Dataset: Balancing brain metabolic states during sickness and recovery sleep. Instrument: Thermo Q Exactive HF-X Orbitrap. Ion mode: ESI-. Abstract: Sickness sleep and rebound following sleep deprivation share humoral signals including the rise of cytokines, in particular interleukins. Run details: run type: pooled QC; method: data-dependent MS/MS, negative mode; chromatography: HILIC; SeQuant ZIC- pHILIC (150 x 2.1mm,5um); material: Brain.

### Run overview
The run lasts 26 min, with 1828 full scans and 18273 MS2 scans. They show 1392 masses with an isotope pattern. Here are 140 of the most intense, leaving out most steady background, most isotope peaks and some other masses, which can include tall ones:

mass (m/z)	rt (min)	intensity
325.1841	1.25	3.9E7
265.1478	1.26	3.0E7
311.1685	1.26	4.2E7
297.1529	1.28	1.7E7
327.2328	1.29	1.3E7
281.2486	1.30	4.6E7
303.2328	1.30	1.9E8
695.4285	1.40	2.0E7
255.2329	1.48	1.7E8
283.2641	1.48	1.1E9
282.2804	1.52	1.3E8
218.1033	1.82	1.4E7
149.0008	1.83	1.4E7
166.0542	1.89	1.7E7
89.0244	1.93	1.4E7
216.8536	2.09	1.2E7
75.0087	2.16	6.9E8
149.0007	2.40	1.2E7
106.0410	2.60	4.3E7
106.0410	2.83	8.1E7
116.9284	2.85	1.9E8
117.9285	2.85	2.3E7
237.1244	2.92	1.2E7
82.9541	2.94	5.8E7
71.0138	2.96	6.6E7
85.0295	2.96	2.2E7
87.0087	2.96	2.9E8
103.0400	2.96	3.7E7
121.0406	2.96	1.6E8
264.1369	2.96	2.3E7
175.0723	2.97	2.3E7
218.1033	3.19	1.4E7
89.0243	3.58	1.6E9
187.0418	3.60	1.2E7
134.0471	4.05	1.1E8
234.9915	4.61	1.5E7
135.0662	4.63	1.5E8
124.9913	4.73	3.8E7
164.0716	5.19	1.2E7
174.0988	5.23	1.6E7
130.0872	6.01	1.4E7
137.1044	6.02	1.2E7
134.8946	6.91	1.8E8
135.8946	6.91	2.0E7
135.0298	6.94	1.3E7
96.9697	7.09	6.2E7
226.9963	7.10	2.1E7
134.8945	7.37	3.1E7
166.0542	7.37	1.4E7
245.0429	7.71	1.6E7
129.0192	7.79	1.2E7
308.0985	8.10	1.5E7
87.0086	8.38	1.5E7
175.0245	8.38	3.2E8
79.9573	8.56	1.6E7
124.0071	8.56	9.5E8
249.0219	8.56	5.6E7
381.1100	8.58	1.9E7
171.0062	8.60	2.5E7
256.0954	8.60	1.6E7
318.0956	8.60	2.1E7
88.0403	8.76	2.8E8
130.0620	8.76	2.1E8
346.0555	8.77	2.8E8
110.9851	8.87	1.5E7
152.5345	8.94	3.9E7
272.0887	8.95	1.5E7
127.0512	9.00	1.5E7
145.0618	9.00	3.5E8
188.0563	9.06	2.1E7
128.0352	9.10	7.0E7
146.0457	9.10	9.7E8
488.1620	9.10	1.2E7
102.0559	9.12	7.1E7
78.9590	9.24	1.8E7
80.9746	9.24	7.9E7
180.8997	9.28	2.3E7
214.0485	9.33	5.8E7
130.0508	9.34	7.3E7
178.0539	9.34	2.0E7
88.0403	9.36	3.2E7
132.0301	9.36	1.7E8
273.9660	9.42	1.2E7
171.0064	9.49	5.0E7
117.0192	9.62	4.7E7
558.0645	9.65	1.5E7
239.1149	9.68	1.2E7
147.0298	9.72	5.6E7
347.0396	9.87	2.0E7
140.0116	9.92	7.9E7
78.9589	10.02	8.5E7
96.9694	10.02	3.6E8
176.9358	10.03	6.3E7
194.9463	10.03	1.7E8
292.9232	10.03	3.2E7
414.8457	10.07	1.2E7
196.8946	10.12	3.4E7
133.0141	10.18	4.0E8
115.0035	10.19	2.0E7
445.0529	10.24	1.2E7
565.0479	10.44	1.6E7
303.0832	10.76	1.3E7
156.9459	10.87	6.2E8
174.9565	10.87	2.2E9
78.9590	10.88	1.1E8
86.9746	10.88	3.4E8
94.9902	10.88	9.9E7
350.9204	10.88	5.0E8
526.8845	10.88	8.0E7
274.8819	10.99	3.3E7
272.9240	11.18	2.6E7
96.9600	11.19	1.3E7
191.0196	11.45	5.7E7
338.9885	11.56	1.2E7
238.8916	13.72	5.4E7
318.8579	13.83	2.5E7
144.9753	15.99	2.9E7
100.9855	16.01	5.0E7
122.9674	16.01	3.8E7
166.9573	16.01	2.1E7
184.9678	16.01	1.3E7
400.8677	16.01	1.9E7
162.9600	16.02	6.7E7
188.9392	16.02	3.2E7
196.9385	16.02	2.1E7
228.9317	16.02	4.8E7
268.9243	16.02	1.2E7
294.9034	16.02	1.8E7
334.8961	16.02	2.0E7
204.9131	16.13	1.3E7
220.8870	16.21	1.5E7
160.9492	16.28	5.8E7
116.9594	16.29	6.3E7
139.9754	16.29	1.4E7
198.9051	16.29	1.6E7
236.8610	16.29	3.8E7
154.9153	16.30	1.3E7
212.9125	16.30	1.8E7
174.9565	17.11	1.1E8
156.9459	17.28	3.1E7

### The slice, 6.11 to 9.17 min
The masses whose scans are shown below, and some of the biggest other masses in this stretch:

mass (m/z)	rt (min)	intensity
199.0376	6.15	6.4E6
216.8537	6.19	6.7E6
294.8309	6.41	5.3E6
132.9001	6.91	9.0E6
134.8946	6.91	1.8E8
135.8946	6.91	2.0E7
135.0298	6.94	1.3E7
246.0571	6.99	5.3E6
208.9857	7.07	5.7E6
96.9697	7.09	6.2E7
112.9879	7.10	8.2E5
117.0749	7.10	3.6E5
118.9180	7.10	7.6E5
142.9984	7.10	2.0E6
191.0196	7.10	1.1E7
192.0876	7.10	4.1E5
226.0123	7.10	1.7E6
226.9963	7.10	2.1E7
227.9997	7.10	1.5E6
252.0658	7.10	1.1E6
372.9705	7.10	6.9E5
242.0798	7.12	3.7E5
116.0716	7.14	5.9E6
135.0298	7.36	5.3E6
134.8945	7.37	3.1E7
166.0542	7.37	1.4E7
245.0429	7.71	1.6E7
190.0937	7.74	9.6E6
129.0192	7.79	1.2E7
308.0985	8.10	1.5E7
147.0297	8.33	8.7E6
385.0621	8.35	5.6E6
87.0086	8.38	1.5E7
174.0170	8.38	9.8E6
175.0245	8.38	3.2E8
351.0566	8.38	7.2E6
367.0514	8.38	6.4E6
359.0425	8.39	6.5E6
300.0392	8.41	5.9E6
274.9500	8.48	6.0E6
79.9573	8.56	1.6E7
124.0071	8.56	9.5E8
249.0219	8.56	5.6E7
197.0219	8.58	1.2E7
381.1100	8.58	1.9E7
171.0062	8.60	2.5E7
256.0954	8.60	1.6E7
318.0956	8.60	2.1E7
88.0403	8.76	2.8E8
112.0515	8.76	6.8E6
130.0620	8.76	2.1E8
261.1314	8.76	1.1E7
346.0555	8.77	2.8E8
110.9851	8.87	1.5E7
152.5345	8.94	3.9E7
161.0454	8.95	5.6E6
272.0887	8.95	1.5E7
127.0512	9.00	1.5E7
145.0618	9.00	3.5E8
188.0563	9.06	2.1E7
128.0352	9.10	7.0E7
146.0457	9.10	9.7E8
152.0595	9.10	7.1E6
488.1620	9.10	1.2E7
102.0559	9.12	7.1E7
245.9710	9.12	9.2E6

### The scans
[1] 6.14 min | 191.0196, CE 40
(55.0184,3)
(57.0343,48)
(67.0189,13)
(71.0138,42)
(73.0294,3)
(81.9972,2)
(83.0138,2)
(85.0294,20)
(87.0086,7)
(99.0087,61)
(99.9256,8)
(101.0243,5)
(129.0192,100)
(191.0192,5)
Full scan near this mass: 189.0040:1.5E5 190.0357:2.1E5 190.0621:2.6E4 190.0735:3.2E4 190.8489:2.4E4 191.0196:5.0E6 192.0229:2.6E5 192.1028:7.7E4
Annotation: The ion is C6H7O7-. Estimated probability 0.98.
Fragment ions:
- 57.0343 C3H5O-
- 67.0189 C4H3O-
- 71.0138 C3H3O2-
- 85.0294 C4H5O2-
- 87.0086 C3H3O3-
- 99.0087 C4H3O3- loss of C2H4O4
- 101.0243 C4H5O3- loss of C2H2O4
- 129.0192 C5H5O4- loss of CH2O3
- 191.0192 C6H7O7- (precursor)
Possible structures for C6H8O7 [M-H]- (probability):
- Citric acid, O=C(O)CC(O)(CC(=O)O)C(=O)O, p=0.43
- Isocitric acid, O=C(O)CC(C(=O)O)C(O)C(=O)O, p=0.06
- Glucaro-1,4-lactone, O=C1OC(C(O)C(=O)O)C(O)C1O, p=0.06
- something else, p=0.45

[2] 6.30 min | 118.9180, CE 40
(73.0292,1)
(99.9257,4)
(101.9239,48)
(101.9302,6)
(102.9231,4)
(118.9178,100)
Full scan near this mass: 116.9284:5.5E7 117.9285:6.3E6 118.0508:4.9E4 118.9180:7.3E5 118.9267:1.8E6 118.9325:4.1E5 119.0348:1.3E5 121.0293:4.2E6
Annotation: Likely inorganic or metal-containing ion. Estimated probability 0.80. The spectrum may be mixed.

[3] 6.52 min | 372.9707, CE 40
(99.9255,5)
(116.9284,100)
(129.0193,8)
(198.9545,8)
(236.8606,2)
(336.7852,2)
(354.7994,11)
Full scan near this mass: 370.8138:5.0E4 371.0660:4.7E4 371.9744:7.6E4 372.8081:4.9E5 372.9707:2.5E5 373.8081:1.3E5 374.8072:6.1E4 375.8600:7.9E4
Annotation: Likely inorganic or metal-containing ion. Estimated probability 0.80. The spectrum may be mixed.

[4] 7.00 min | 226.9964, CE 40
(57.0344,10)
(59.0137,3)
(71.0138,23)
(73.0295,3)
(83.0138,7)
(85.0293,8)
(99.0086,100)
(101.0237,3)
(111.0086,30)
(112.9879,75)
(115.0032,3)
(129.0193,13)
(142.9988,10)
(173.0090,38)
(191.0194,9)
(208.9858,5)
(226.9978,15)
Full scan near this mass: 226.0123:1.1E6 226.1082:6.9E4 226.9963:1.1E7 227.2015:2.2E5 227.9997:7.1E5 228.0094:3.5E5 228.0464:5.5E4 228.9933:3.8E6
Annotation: Likely formula C6H9ClO7 ([M-H]-, ion C6H8ClO7-). Estimated probability 0.81.
Fragment ions:
- 57.0344 C3H5O-
- 71.0138 C3H3O2-
- 83.0138 C4H3O2-
- 85.0293 C4H5O2-
- 99.0086 C4H3O3-
- 111.0086 C5H3O3-
- 112.9879 C4HO4-
- 129.0193 C5H5O4- loss of CH3ClO3
- 142.9988 C5H3O5-
- 173.0090 C6H5O6-
- 191.0194 C6H7O7- loss of HCl
- 208.9858 C6H6ClO6- loss of H2O
- 226.9978 C6H8ClO7- (precursor)
Possible structures (probability):
- O=C1OC(C(O)CO)C2(O)OC12O as [M+Cl]-, p=0.08
- 5-[(1S)-1,2-dihydroxyethyl]-4-hydroperoxyoxolane-2,3-dione, O=C1OC(C(O)CO)C(OO)C1=O as [M+Cl]-, p=0.07
- 5-[(1S)-1,2-dihydroxyethyl]-3,3-dihydroxyoxolane-2,4-dione, O=C1OC(C(O)CO)C(=O)C1(O)O as [M+Cl]-, p=0.06
- O=C(O)C(O)C(O)C(Cl)C(O)C(=O)O as [M-H]- (in silico), p=0.04
- something else, p=0.75

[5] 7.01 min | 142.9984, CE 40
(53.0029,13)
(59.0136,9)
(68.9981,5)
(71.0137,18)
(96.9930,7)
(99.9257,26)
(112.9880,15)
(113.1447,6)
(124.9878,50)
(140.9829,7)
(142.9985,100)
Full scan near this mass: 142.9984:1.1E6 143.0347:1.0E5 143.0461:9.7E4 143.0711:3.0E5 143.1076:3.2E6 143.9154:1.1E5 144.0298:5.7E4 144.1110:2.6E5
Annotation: The ion is C5H3O5-. Estimated probability 1.00.
Fragment ions:
- 53.0029 C3HO- loss of C2H2O4
- 59.0136 C2H3O2- loss of C3O3
- 68.9981 C3HO2- loss of C2H2O3
- 71.0137 C3H3O2- loss of C2O3
- 96.9930 C4HO3- loss of CH2O2
- 112.9880 C4HO4- loss of CH2O
- 142.9985 C5H3O5- (precursor)

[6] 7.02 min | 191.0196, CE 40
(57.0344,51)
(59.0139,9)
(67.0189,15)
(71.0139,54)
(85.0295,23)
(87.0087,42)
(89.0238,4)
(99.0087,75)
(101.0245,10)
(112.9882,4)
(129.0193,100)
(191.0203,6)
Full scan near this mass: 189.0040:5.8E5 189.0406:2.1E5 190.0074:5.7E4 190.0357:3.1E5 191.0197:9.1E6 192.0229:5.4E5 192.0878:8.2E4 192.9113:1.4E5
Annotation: [M-H]- of C6H8O7; best candidate, uncertain: Citric acid, O=C(O)CC(O)(CC(=O)O)C(=O)O. Estimated probability 0.66.
Fragment ions:
- 57.0344 C3H5O-
- 59.0139 C2H3O2-
- 67.0189 C4H3O-
- 71.0139 C3H3O2-
- 85.0295 C4H5O2-
- 87.0087 C3H3O3-
- 89.0238 C3H5O3-
- 99.0087 C4H3O3- loss of C2H4O4
- 101.0245 C4H5O3- loss of C2H2O4
- 112.9882 C4HO4- loss of C2H6O3
- 129.0193 C5H5O4- loss of CH2O3
- 191.0203 C6H7O7- (precursor)
Possible structures for C6H8O7 [M-H]- (probability):
- Citric acid, O=C(O)CC(O)(CC(=O)O)C(=O)O, p=0.66
- Glucaro-1,4-lactone, O=C1OC(C(O)C(=O)O)C(O)C1O, p=0.05
- something else, p=0.29

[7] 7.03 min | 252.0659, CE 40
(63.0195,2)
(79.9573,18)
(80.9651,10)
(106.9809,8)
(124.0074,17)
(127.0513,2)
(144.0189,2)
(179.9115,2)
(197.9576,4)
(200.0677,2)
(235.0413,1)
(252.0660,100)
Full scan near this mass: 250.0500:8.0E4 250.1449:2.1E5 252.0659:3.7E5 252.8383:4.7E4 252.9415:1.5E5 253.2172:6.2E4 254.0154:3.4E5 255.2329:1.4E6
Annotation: Formula candidates: C7H14N3O5S- 0.79. Top candidate: [M-H]- of C7H15N3O5S. Assuming C7H14N3O5S-: peaks explained: 200.0677 C7H10N3O4-, 127.0513 C5H7N2O2-, 124.0074 C2H6NO3S-, 106.9809 C2H3O3S-, 80.9651 HO3S-.

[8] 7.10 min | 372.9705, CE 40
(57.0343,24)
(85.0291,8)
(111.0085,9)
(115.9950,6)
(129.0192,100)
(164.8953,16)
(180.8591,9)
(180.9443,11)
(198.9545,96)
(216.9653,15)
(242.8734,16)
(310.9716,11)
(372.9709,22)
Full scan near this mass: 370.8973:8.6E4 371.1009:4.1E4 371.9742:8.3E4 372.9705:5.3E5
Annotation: Likely inorganic or metal-containing ion. A better scan would help confirm this. Estimated probability 0.78.

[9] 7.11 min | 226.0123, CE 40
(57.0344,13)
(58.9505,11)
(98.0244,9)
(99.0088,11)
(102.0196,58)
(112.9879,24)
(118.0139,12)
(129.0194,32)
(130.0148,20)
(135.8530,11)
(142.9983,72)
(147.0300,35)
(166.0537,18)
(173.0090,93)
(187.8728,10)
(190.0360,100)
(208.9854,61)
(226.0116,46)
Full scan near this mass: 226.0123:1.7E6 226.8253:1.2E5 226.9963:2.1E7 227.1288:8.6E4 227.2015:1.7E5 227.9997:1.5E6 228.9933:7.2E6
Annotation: Likely formula C6H9NO6 ([M+Cl]-, ion C6H9ClNO6-). Another ion of the same compound would help confirm this. Estimated probability 0.89.
Fragment ions:
- 57.0344 C3H5O-
- 98.0244 C4H4NO2-
- 99.0088 C4H3O3-
- 102.0196 C3H4NO3-
- 112.9879 C4HO4-
- 118.0139 C3H4NO4-
- 129.0194 C5H5O4- loss of CH4ClNO2
- 130.0148 C4H4NO4- loss of C2H5ClO2
- 142.9983 C5H3O5-
- 147.0300 C5H7O5- loss of CH2ClNO
- 190.0360 C6H8NO6- loss of HCl
- 208.9854 C6H6ClO6- loss of NH3
- 226.0116 C6H9ClNO6- (precursor)

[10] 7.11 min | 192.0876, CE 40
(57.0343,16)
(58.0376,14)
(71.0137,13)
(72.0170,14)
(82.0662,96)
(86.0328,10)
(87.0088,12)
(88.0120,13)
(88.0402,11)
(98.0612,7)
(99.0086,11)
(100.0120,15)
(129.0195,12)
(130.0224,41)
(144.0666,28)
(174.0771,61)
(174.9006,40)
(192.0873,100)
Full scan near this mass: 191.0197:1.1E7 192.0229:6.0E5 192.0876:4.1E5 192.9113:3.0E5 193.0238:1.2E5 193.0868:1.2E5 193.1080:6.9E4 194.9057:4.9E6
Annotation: The ion is C7H14NO5-. Estimated probability 0.92.
Fragment ions:
- 57.0343 C3H5O-
- 71.0137 C3H3O2-
- 82.0662 C5H8N-
- 87.0088 C3H3O3-
- 88.0402 C3H6NO2-
- 98.0612 C5H8NO- loss of C2H6O4
- 99.0086 C4H3O3-
- 129.0195 C5H5O4-
- 144.0666 C6H10NO3- loss of CH4O2
- 174.0771 C7H12NO4- loss of H2O
- 192.0873 C7H14NO5- (precursor)

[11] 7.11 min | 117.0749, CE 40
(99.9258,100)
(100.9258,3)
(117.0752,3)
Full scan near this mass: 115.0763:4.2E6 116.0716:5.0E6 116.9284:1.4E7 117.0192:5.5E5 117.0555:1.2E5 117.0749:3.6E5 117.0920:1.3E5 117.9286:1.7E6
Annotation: The ion is C5H10NO2-. The selected precursor is its M+1 isotope peak. The spectrum may be mixed.

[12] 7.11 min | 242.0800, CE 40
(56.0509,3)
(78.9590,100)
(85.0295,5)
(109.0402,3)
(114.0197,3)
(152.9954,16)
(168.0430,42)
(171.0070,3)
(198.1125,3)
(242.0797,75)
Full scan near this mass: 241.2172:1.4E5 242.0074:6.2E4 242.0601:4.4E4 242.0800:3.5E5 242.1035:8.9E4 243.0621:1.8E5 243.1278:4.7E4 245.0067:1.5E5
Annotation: The ion is C7H17NO6P-. Estimated probability 1.00.
Fragment ions:
- 78.9590 O3P-
- 85.0295 C4H5O2-
- 152.9954 C3H6O5P- loss of C4H11NO
- 168.0430 C4H11NO4P- loss of C3H6O2
- 242.0797 C7H17NO6P- (precursor)

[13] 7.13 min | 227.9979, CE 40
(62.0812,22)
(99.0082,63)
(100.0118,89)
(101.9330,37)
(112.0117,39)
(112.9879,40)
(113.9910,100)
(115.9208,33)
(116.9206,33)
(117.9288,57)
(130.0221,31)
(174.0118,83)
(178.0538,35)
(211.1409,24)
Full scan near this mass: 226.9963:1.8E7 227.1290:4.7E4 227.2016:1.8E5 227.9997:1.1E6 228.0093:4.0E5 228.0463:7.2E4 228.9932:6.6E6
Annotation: Mass differences fit H3PO4 to 130.0221.

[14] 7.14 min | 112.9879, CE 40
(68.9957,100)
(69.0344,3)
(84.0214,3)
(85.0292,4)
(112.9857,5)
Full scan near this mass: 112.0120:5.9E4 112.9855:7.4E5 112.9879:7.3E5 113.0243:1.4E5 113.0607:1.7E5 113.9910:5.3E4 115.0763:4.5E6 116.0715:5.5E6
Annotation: Comes out with scan 4, which has this ion among its fragments, so it may be a piece formed before the scan. From this scan alone: The ion is C4HO4-. A better scan would help confirm this. The spectrum may be mixed.

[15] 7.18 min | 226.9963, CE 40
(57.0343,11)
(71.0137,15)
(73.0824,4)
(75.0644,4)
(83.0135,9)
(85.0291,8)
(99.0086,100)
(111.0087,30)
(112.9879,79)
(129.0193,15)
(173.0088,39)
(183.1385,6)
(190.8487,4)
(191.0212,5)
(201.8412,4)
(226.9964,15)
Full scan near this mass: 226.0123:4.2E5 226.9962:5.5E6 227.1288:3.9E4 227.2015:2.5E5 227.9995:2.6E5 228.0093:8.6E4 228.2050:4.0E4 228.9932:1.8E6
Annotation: Comes out with scan 6, and the two masses fit one molecule, C6H8O7, as [M-H]- there and [M+Cl]- here. So this ion is probably C6H8ClO7-.
Fragment ions:
- 57.0343 C3H5O-
- 71.0137 C3H3O2-
- 83.0135 C4H3O2-
- 85.0291 C4H5O2-
- 99.0086 C4H3O3-
- 111.0087 C5H3O3-
- 112.9879 C4HO4-
- 129.0193 C5H5O4- loss of CH3ClO3
- 173.0088 C6H5O6-
- 226.9964 C6H8ClO7- (precursor)
Possible structures (probability):
- O=C1OC(C(O)CO)C2(O)OC12O as [M+Cl]-, p=0.08
- 5-[(1S)-1,2-dihydroxyethyl]-4-hydroperoxyoxolane-2,3-dione, O=C1OC(C(O)CO)C(OO)C1=O as [M+Cl]-, p=0.07
- 5-[(1S)-1,2-dihydroxyethyl]-3,3-dihydroxyoxolane-2,4-dione, O=C1OC(C(O)CO)C(=O)C1(O)O as [M+Cl]-, p=0.06
- O=C(O)C(O)C(O)C(Cl)C(O)C(=O)O as [M-H]- (in silico), p=0.04
- something else, p=0.75

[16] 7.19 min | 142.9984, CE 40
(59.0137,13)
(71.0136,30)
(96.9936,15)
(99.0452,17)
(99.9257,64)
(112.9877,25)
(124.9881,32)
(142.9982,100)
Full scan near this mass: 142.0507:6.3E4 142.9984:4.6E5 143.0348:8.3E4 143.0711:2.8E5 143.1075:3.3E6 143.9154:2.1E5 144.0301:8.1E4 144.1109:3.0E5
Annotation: Elutes with scan 9, which has this ion among its fragments, so it may be a piece formed before the scan. Going by this scan only: The ion is C5H3O5-. Estimated probability 0.99. The spectrum may be mixed.
Fragment ions:
- 59.0137 C2H3O2- loss of C3O3
- 71.0136 C3H3O2- loss of C2O3
- 96.9936 C4HO3- loss of CH2O2
- 112.9877 C4HO4- loss of CH2O
- 142.9982 C5H3O5- (precursor)

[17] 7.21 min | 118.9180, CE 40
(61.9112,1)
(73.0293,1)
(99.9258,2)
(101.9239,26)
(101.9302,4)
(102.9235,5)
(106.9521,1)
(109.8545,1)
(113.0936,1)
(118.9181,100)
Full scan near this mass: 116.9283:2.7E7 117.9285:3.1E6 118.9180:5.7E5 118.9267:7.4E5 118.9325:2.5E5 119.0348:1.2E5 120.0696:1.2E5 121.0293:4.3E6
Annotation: Likely inorganic or metal-containing ion. Estimated probability 0.80. The spectrum may be mixed.

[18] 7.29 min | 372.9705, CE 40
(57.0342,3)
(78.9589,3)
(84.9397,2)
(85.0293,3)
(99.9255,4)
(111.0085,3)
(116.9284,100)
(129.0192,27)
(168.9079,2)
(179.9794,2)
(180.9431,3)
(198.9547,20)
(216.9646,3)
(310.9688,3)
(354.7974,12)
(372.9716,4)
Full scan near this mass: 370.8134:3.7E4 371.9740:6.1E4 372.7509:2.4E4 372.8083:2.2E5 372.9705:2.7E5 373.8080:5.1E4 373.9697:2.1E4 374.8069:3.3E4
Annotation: Likely inorganic or metal-containing ion. Estimated probability 0.80.

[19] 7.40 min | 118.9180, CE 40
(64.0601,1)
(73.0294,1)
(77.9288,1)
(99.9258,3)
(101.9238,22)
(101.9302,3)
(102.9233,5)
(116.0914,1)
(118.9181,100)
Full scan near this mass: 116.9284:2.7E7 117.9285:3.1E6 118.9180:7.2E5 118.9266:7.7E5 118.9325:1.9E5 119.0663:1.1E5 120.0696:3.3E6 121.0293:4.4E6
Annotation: Likely inorganic or metal-containing ion. Estimated probability 0.80. The spectrum may be mixed.

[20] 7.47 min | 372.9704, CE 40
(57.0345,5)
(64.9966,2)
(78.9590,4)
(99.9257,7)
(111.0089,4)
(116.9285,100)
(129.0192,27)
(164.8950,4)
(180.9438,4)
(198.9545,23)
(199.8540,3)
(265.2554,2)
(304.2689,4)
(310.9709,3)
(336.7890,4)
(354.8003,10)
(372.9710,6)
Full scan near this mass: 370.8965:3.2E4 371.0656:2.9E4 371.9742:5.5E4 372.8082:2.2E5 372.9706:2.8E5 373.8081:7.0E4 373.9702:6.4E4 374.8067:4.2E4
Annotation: Likely inorganic or metal-containing ion. Estimated probability 0.80.

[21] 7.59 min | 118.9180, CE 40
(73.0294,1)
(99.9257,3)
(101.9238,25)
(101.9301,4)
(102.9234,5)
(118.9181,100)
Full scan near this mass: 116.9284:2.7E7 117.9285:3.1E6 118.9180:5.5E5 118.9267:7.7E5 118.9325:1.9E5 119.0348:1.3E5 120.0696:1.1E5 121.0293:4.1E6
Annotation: Likely inorganic or metal-containing ion. Estimated probability 0.80. The spectrum may be mixed.

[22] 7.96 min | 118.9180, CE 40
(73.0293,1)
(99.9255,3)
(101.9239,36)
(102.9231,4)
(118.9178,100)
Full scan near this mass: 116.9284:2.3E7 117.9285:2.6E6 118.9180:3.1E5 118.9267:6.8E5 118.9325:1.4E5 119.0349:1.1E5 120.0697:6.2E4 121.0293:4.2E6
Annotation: Likely inorganic or metal-containing ion. Estimated probability 0.80. The spectrum may be mixed.

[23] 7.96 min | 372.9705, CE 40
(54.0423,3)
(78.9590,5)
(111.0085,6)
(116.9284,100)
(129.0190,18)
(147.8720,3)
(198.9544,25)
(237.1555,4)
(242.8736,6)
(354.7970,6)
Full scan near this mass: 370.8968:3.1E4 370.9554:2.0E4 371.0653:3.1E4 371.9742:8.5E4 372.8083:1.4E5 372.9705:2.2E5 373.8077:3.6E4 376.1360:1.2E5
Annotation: Likely inorganic or metal-containing ion. Estimated probability 0.80.

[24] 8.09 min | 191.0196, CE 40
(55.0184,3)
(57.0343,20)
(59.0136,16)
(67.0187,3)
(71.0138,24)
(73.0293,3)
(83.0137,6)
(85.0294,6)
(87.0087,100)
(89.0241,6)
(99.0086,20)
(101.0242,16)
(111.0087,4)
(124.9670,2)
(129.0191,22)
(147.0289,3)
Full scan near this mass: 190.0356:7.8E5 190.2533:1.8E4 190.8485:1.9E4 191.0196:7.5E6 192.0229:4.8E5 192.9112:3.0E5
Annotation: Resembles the [M-H]- spectrum of 2-keto-3-deoxy-d-gluconic acid (O=C(O)C(=O)CC(O)C(O)CO, m/z 177.0405); the precursor differs by +O -H2. Formula C6H8O7, [M-H]-. Suggests CH2 oxidized to a carbonyl. The formula is firmer than the structure.
Fragment ions:
- 57.0343 C3H5O-
- 59.0136 C2H3O2-
- 71.0138 C3H3O2-
- 73.0293 C3H5O2-
- 83.0137 C4H3O2-
- 85.0294 C4H5O2-
- 87.0087 C3H3O3-
- 99.0086 C4H3O3- loss of C2H4O4
- 129.0191 C5H5O4- loss of CH2O3

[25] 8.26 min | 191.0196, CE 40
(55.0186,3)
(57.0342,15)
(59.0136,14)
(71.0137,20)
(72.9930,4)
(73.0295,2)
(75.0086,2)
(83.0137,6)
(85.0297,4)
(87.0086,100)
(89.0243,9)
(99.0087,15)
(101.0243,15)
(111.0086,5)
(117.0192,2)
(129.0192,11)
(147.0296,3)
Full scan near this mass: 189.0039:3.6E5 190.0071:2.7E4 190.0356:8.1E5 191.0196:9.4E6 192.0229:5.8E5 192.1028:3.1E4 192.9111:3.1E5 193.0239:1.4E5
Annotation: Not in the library, but it fragments like 2-keto-3-deoxy-d-gluconic acid (O=C(O)C(=O)CC(O)C(O)CO) offset by +13.9793 = +O -H2. Likely C6H8O7, observed as [M-H]-. Suggests CH2 oxidized to a carbonyl. Treat the relationship as a lead only.
Fragment ions:
- 57.0342 C3H5O-
- 59.0136 C2H3O2-
- 71.0137 C3H3O2-
- 72.9930 C2HO3-
- 73.0295 C3H5O2-
- 83.0137 C4H3O2-
- 85.0297 C4H5O2-
- 87.0086 C3H3O3-
- 99.0087 C4H3O3- loss of C2H4O4
- 129.0192 C5H5O4- loss of CH2O3

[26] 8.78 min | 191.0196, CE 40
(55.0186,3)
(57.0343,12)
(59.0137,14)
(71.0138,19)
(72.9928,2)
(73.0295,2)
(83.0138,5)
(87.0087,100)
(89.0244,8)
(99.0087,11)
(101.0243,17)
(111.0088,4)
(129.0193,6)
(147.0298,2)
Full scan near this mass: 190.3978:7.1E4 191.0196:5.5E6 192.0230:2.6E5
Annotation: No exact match. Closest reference: 2-keto-3-deoxy-d-gluconic acid, O=C(O)C(=O)CC(O)C(O)CO ([M-H]- 177.0405), shifted by +13.9793 (+O -H2). Likely C6H8O7, observed as [M-H]-. Likely change: CH2 oxidized to a carbonyl. Treat the relationship as a lead only.
Fragment ions:
- 57.0343 C3H5O-
- 59.0137 C2H3O2-
- 71.0138 C3H3O2-
- 72.9928 C2HO3-
- 73.0295 C3H5O2-
- 83.0138 C4H3O2-
- 87.0087 C3H3O3-
- 99.0087 C4H3O3- loss of C2H4O4
- 129.0193 C5H5O4- loss of CH2O3

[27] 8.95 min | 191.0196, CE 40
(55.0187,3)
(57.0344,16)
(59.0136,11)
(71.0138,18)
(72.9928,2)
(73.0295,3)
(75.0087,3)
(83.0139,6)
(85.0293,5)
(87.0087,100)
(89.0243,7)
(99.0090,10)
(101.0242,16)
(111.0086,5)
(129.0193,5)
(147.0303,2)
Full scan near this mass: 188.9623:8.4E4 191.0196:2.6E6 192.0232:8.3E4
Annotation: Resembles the [M-H]- spectrum of 2-keto-3-deoxy-d-gluconic acid (O=C(O)C(=O)CC(O)C(O)CO, m/z 177.0405); the precursor differs by +O -H2. That gives C6H8O7 ([M-H]-). Likely change: CH2 oxidized to a carbonyl. The link is tentative.
Fragment ions:
- 57.0344 C3H5O-
- 59.0136 C2H3O2-
- 71.0138 C3H3O2-
- 72.9928 C2HO3-
- 73.0295 C3H5O2-
- 83.0139 C4H3O2-
- 85.0293 C4H5O2-
- 87.0087 C3H3O3-
- 99.0090 C4H3O3- loss of C2H4O4
- 129.0193 C5H5O4- loss of CH2O3

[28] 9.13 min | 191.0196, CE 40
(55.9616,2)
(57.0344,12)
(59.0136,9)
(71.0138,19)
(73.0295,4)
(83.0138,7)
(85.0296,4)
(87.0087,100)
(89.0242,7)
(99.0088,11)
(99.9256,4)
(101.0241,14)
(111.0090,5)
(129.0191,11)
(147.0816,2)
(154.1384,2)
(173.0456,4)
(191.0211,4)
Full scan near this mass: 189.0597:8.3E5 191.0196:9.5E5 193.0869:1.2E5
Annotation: Level 3: related to the [M-H]- ion of 2-keto-3-deoxy-d-gluconic acid, O=C(O)C(=O)CC(O)C(O)CO, with +O -H2 (+13.9793 Da). Likely C6H8O7, observed as [M-H]-. Most simply CH2 oxidized to a carbonyl, position undetermined. The formula is firmer than the structure.
Fragment ions:
- 57.0344 C3H5O-
- 59.0136 C2H3O2-
- 71.0138 C3H3O2-
- 73.0295 C3H5O2-
- 83.0138 C4H3O2-
- 85.0296 C4H5O2-
- 87.0087 C3H3O3-
- 99.0088 C4H3O3- loss of C2H4O4
- 129.0191 C5H5O4- loss of CH2O3
- 191.0211 C6H7O7- (precursor)

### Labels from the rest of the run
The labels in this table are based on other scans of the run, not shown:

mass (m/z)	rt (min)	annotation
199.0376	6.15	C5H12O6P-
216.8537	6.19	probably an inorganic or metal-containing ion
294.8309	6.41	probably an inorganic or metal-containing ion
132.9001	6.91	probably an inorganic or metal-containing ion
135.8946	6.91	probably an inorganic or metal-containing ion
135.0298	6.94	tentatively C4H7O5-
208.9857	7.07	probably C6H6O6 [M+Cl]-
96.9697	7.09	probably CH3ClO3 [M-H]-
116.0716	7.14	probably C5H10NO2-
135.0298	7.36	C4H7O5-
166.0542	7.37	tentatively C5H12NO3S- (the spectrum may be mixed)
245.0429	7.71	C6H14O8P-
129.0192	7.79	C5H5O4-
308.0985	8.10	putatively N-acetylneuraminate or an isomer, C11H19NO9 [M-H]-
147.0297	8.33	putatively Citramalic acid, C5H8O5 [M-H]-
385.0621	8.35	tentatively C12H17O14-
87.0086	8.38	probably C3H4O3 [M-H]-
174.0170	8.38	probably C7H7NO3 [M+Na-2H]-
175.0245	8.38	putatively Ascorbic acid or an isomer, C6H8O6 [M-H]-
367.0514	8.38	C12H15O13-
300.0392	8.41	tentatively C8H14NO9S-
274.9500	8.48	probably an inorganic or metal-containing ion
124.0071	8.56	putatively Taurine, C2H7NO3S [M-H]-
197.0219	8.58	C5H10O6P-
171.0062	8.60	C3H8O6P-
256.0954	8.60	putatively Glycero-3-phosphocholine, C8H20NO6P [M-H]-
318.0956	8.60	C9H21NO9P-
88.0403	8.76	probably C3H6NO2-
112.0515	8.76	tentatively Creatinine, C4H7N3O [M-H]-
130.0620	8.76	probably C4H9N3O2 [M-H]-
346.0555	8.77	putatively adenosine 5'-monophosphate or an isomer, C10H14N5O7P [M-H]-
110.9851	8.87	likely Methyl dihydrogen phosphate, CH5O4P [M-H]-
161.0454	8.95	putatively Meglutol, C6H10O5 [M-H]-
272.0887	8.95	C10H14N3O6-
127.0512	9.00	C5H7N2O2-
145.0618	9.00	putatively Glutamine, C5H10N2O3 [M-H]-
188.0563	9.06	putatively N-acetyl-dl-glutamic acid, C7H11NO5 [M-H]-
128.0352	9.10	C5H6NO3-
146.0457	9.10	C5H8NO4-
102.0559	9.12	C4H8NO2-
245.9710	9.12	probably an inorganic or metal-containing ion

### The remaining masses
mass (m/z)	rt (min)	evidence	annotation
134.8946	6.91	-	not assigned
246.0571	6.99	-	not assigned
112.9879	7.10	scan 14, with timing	C4HO4-, probably an in-source fragment of the molecule that gives 226.0123 (C6H9NO6)
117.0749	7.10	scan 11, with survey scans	probably an isotope peak of 116.0716
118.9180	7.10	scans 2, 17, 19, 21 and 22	probably an inorganic or metal-containing ion
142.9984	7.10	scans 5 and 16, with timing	C5H3O5-, probably an in-source fragment of the molecule that gives 226.0123 (C6H9NO6)
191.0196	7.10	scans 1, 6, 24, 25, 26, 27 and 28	tentatively Citric acid, C6H8O7 [M-H]-
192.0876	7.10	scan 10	C7H14NO5-
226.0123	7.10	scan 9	probably C6H9NO6 [M+Cl]-
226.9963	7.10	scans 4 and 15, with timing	probably [M+Cl]- of the molecule that gives 191.0196 (tentatively Citric acid)
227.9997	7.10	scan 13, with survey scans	probably an isotope peak of 226.9963
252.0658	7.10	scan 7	not assigned
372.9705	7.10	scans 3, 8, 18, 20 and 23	probably an inorganic or metal-containing ion
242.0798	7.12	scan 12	C7H17NO6P-
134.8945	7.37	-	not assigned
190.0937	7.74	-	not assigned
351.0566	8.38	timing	probably [2M-H]- of the molecule that gives 175.0245 (putatively Ascorbic acid or an isomer)
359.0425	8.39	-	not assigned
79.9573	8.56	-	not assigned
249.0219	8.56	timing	probably [2M-H]- of the molecule that gives 124.0071 (putatively Taurine)
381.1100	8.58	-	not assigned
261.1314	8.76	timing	probably [2M-H]- of the molecule that gives 130.0620 (C4H9N3O2)
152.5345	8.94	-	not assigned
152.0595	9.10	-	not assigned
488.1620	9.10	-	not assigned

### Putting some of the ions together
- At 7.10 min, 2 masses probably come from one molecule, tentatively Citric acid (C6H8O7): 191.0196 [M-H]- and 226.9963 [M+Cl]-.
- At 7.10 min, 3 masses probably come from one molecule, C6H9NO6: 226.0123 [M+Cl]-, 112.9879 fragment and 142.9984 fragment.
- At 8.38 min, 2 masses probably come from one molecule, putatively Ascorbic acid or an isomer (C6H8O6): 175.0245 [M-H]- and 351.0566 [2M-H]-.
- At 8.56 min, 2 masses probably come from one molecule, putatively Taurine (C2H7NO3S): 124.0071 [M-H]- and 249.0219 [2M-H]-.
- At 8.76 min, 2 masses probably come from one molecule, C4H9N3O2: 130.0620 [M-H]- and 261.1314 [2M-H]-.